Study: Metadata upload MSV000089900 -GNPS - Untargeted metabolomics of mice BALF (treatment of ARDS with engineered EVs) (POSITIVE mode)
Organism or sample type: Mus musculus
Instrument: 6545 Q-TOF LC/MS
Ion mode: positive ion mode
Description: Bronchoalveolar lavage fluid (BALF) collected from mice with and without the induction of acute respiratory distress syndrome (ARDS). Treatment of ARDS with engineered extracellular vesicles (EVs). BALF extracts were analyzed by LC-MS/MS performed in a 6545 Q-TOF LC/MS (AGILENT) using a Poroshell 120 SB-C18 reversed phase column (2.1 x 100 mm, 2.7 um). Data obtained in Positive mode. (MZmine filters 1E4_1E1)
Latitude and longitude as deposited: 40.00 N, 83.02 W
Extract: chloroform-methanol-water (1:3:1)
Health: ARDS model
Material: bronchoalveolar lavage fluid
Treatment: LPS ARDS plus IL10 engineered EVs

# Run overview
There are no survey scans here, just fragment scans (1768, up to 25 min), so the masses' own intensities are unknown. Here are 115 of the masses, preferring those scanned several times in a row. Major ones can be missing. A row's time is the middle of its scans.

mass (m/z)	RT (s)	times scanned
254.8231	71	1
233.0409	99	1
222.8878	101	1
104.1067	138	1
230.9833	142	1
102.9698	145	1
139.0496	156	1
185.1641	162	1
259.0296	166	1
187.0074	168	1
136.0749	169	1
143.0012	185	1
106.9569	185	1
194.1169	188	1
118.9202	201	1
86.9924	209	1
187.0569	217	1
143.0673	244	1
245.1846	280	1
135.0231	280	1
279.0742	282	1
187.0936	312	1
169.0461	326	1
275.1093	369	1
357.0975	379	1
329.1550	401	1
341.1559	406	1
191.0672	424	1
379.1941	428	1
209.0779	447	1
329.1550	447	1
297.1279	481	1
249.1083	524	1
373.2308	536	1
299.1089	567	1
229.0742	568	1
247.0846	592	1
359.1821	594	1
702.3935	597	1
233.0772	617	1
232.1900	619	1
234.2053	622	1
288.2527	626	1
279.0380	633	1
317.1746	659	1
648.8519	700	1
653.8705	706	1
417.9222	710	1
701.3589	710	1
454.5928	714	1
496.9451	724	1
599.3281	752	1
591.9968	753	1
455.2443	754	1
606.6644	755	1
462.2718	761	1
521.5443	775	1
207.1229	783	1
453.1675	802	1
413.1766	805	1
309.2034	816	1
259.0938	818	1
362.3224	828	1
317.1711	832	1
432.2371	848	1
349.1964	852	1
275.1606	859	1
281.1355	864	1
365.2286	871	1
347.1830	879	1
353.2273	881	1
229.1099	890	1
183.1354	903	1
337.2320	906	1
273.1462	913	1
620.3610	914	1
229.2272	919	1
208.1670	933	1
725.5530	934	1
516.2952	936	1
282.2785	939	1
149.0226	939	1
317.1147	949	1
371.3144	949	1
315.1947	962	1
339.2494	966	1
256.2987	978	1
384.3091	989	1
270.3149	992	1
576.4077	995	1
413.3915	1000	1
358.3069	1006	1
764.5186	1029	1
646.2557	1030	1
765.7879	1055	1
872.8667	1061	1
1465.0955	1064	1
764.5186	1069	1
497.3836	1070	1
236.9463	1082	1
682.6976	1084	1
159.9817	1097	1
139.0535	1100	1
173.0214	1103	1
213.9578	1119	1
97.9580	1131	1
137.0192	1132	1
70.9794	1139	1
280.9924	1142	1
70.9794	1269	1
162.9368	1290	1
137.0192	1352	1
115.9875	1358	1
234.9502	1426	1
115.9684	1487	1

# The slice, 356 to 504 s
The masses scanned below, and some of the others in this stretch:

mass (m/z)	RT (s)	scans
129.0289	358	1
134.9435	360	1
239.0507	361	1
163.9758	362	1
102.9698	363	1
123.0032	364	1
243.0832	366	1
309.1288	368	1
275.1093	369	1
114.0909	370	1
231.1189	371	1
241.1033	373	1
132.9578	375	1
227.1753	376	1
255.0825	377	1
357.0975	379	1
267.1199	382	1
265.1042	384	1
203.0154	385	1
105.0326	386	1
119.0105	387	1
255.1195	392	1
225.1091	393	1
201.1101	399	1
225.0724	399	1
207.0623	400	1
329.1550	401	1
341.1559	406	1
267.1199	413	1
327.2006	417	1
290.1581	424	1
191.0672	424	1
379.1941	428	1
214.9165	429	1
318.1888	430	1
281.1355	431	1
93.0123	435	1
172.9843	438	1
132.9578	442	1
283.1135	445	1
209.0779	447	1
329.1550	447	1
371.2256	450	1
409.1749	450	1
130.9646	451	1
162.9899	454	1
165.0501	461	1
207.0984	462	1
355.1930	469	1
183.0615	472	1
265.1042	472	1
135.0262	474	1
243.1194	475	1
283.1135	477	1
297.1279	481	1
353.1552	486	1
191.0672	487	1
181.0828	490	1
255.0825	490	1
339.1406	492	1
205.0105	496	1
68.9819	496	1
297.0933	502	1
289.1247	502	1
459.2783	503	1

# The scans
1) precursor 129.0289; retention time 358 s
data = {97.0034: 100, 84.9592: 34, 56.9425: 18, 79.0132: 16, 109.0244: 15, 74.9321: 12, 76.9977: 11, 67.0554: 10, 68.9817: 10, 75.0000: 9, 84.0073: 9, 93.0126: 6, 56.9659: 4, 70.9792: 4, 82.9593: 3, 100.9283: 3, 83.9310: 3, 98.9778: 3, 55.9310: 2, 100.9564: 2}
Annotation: Reads as inorganic or metal-containing ion. A better scan would help confirm this.

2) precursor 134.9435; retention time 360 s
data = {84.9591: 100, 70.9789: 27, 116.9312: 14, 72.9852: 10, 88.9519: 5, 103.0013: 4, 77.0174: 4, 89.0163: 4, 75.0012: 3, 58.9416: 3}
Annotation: Reads as inorganic or metal-containing ion.

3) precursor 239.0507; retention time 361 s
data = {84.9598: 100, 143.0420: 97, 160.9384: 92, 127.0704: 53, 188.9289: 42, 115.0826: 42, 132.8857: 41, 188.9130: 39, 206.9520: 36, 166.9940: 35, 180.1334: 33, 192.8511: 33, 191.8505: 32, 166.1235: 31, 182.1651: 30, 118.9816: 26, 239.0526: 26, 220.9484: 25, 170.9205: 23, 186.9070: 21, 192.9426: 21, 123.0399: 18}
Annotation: No confident formula. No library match.

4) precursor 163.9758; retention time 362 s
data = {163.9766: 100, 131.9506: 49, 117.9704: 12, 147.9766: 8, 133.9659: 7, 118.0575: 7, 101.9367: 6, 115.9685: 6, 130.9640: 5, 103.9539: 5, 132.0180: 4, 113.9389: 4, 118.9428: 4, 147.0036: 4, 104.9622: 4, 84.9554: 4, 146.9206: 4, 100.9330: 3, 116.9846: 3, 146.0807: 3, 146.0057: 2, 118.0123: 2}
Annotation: Reads as inorganic or metal-containing ion. A better scan would help confirm this.

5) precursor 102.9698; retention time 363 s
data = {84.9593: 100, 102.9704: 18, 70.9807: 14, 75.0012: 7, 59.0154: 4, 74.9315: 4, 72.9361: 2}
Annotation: Reads as inorganic or metal-containing ion.

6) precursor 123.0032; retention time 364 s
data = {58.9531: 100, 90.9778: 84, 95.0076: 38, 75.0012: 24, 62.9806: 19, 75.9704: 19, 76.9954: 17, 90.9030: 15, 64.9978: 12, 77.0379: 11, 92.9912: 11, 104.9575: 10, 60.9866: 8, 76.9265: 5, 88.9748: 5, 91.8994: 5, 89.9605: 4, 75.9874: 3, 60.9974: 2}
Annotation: Reads as inorganic or metal-containing ion. A better scan would help confirm this.

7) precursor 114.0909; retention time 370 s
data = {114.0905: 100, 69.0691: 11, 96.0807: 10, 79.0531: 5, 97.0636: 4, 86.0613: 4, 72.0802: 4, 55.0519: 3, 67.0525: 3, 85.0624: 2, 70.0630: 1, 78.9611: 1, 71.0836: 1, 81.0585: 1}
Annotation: Ion formula C6H12NO+; adduct and structure open.

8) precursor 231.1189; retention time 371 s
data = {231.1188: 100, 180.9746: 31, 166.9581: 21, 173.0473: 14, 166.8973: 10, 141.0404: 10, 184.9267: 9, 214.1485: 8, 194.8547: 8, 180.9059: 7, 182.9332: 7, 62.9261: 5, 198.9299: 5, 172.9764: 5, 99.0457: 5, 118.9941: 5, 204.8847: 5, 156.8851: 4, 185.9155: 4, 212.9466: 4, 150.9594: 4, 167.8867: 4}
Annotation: Ion formula probably C9H20NaO5+. This ion alone may not settle the call.

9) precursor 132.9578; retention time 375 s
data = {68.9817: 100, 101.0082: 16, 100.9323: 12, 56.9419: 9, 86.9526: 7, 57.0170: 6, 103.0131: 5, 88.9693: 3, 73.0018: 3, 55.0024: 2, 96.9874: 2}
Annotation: Reads as inorganic or metal-containing ion.

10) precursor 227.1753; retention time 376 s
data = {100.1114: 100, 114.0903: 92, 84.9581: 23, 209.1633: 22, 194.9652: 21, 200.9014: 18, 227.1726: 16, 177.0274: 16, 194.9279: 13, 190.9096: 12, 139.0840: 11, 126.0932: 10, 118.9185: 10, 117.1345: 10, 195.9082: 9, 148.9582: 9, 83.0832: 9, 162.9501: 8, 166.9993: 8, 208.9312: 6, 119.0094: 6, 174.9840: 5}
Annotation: Losses from the precursor: H2O to 209.1633. Ion formula probably C12H23N2O2+.

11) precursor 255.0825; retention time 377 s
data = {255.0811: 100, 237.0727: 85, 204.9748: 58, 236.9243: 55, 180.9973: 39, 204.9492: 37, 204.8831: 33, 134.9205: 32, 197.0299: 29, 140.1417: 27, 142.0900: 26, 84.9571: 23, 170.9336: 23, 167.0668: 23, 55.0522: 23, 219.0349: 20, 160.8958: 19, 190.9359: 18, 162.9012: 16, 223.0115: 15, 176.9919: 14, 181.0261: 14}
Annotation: No confident formula. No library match.

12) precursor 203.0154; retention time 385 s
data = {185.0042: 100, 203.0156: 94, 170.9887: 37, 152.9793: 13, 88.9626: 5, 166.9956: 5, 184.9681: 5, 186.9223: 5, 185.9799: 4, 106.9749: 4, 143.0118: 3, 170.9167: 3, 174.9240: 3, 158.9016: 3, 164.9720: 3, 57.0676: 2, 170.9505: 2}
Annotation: Likely formula C5H8O7 ([M+Na]+, ion C5H8NaO7+).
Chance of each structure for C5H8O7 [M+Na]+:
  COC(O)(C(=O)O)C(O)C(=O)O (in silico) (0.13)
  COC(=O)C(O)C(O)(O)C(=O)O (in silico) (0.06)
  something else (0.81)

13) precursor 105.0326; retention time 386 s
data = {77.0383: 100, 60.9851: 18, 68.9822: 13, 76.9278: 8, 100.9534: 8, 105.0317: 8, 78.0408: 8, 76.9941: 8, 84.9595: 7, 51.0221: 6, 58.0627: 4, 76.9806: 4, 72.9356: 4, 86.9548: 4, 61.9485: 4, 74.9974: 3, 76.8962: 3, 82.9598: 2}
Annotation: Ion formula probably C7H5O+. Possibly formed in the source.

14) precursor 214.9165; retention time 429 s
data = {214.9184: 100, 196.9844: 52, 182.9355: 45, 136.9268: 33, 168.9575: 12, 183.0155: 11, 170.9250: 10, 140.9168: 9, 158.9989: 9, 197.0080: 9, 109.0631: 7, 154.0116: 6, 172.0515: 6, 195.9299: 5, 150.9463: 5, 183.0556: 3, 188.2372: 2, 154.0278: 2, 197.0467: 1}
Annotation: Reads as inorganic or metal-containing ion. A better scan would help confirm this.

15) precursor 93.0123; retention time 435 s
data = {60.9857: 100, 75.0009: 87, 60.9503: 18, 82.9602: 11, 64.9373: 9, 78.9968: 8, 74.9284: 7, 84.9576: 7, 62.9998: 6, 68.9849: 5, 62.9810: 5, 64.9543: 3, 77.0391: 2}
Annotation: Reads as inorganic or metal-containing ion. A better scan would help confirm this.

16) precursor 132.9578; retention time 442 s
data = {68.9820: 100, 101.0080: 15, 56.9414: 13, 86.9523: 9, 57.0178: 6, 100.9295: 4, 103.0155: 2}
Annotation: Reads as inorganic or metal-containing ion.

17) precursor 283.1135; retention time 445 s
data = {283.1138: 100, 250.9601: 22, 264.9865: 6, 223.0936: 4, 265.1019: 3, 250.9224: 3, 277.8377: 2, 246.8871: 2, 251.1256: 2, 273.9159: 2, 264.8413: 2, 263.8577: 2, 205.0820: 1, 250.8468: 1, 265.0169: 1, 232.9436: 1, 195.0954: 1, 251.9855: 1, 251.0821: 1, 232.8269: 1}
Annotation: Losses from the precursor: H2O to 265.1019. Ion formula probably C12H20NaO6+. A better scan would help confirm this.

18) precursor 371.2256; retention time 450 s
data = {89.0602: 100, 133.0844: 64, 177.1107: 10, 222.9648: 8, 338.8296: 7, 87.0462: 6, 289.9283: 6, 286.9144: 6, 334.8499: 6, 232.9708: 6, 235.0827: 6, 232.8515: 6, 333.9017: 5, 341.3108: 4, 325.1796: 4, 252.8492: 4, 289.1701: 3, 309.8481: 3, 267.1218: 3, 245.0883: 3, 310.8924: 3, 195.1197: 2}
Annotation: Ion formula probably C16H35O9+. This ion alone may not settle the call.

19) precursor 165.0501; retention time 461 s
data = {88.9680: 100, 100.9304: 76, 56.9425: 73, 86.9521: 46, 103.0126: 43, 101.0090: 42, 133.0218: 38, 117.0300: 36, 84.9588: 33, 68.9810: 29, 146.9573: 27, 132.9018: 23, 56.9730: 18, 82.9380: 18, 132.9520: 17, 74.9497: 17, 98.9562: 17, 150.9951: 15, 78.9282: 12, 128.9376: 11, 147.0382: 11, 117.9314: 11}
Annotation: Losses from the precursor: H2O to 147.0382, CH4O to 133.0218. No confident formula. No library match.

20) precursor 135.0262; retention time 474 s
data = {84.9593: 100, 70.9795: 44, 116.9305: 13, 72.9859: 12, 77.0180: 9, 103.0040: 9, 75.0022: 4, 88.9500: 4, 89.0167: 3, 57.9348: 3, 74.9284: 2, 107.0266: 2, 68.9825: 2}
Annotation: Reads as inorganic or metal-containing ion.

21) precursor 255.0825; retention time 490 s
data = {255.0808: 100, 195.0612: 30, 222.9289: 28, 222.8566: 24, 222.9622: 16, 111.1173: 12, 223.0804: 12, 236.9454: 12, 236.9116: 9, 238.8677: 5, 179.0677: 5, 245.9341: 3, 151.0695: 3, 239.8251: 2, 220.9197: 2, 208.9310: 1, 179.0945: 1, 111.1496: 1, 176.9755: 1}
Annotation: Losses from the precursor: C2H4O2 to 195.0612. No confident formula. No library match.

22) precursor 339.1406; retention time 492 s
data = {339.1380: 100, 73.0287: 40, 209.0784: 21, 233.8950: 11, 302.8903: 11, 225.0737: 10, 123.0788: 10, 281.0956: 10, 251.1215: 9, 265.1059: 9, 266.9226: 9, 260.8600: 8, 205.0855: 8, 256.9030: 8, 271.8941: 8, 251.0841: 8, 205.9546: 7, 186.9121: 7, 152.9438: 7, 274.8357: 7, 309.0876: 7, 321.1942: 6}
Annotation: No confident formula. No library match.

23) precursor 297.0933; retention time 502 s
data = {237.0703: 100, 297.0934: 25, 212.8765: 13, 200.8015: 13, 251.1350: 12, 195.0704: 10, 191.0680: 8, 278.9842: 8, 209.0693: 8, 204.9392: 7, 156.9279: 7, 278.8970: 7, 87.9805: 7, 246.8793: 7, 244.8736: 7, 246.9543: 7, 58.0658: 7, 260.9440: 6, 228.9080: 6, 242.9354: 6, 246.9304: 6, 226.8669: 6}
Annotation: Losses from the precursor: C2H4O2 to 237.0703. No confident formula. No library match.

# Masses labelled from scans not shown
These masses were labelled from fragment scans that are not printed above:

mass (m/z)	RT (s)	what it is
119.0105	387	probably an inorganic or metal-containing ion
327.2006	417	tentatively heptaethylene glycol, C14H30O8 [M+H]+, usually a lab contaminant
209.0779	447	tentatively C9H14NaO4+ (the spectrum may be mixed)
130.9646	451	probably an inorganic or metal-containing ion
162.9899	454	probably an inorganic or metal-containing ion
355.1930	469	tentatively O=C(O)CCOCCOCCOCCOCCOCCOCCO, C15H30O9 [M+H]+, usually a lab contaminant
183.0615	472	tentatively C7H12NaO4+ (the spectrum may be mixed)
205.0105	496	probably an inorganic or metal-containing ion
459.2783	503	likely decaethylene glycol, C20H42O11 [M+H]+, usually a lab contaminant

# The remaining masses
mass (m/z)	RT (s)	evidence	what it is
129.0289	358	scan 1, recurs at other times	probably an inorganic or metal-containing ion (perhaps background, or a peak's tail)
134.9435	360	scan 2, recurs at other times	probably an inorganic or metal-containing ion (perhaps background, or a peak's tail)
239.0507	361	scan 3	no label
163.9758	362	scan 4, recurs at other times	probably an inorganic or metal-containing ion (perhaps background, or a peak's tail)
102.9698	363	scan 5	probably an inorganic or metal-containing ion
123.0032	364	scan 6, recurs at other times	probably an inorganic or metal-containing ion (perhaps background, or a peak's tail)
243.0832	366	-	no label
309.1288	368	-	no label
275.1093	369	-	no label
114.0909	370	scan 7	C6H12NO+
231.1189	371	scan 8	tentatively C9H20NaO5+
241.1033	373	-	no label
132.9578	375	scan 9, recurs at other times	probably an inorganic or metal-containing ion (perhaps background, or a peak's tail)
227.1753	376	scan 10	tentatively C12H23N2O2+
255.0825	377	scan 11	no label
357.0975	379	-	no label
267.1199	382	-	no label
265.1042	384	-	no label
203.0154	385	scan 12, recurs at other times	probably C5H8O7 [M+Na]+ (perhaps background, or a peak's tail)
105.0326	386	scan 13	tentatively C7H5O+
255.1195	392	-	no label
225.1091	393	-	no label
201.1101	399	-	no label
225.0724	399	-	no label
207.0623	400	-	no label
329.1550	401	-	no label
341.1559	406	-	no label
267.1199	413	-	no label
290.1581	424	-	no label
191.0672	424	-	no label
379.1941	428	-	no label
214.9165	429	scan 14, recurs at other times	probably an inorganic or metal-containing ion (perhaps background, or a peak's tail)
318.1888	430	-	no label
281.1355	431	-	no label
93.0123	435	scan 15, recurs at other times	probably an inorganic or metal-containing ion (perhaps background, or a peak's tail)
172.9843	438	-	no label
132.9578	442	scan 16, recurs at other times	probably an inorganic or metal-containing ion (perhaps background, or a peak's tail)
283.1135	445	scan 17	tentatively C12H20NaO6+
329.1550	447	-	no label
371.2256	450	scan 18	tentatively C16H35O9+
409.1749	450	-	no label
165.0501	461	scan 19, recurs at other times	no label (perhaps background, or a peak's tail)
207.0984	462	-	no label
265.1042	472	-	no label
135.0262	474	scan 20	probably an inorganic or metal-containing ion
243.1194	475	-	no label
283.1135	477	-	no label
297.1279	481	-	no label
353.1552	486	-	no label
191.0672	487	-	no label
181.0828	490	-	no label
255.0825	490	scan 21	no label
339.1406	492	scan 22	no label
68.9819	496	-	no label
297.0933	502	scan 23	no label
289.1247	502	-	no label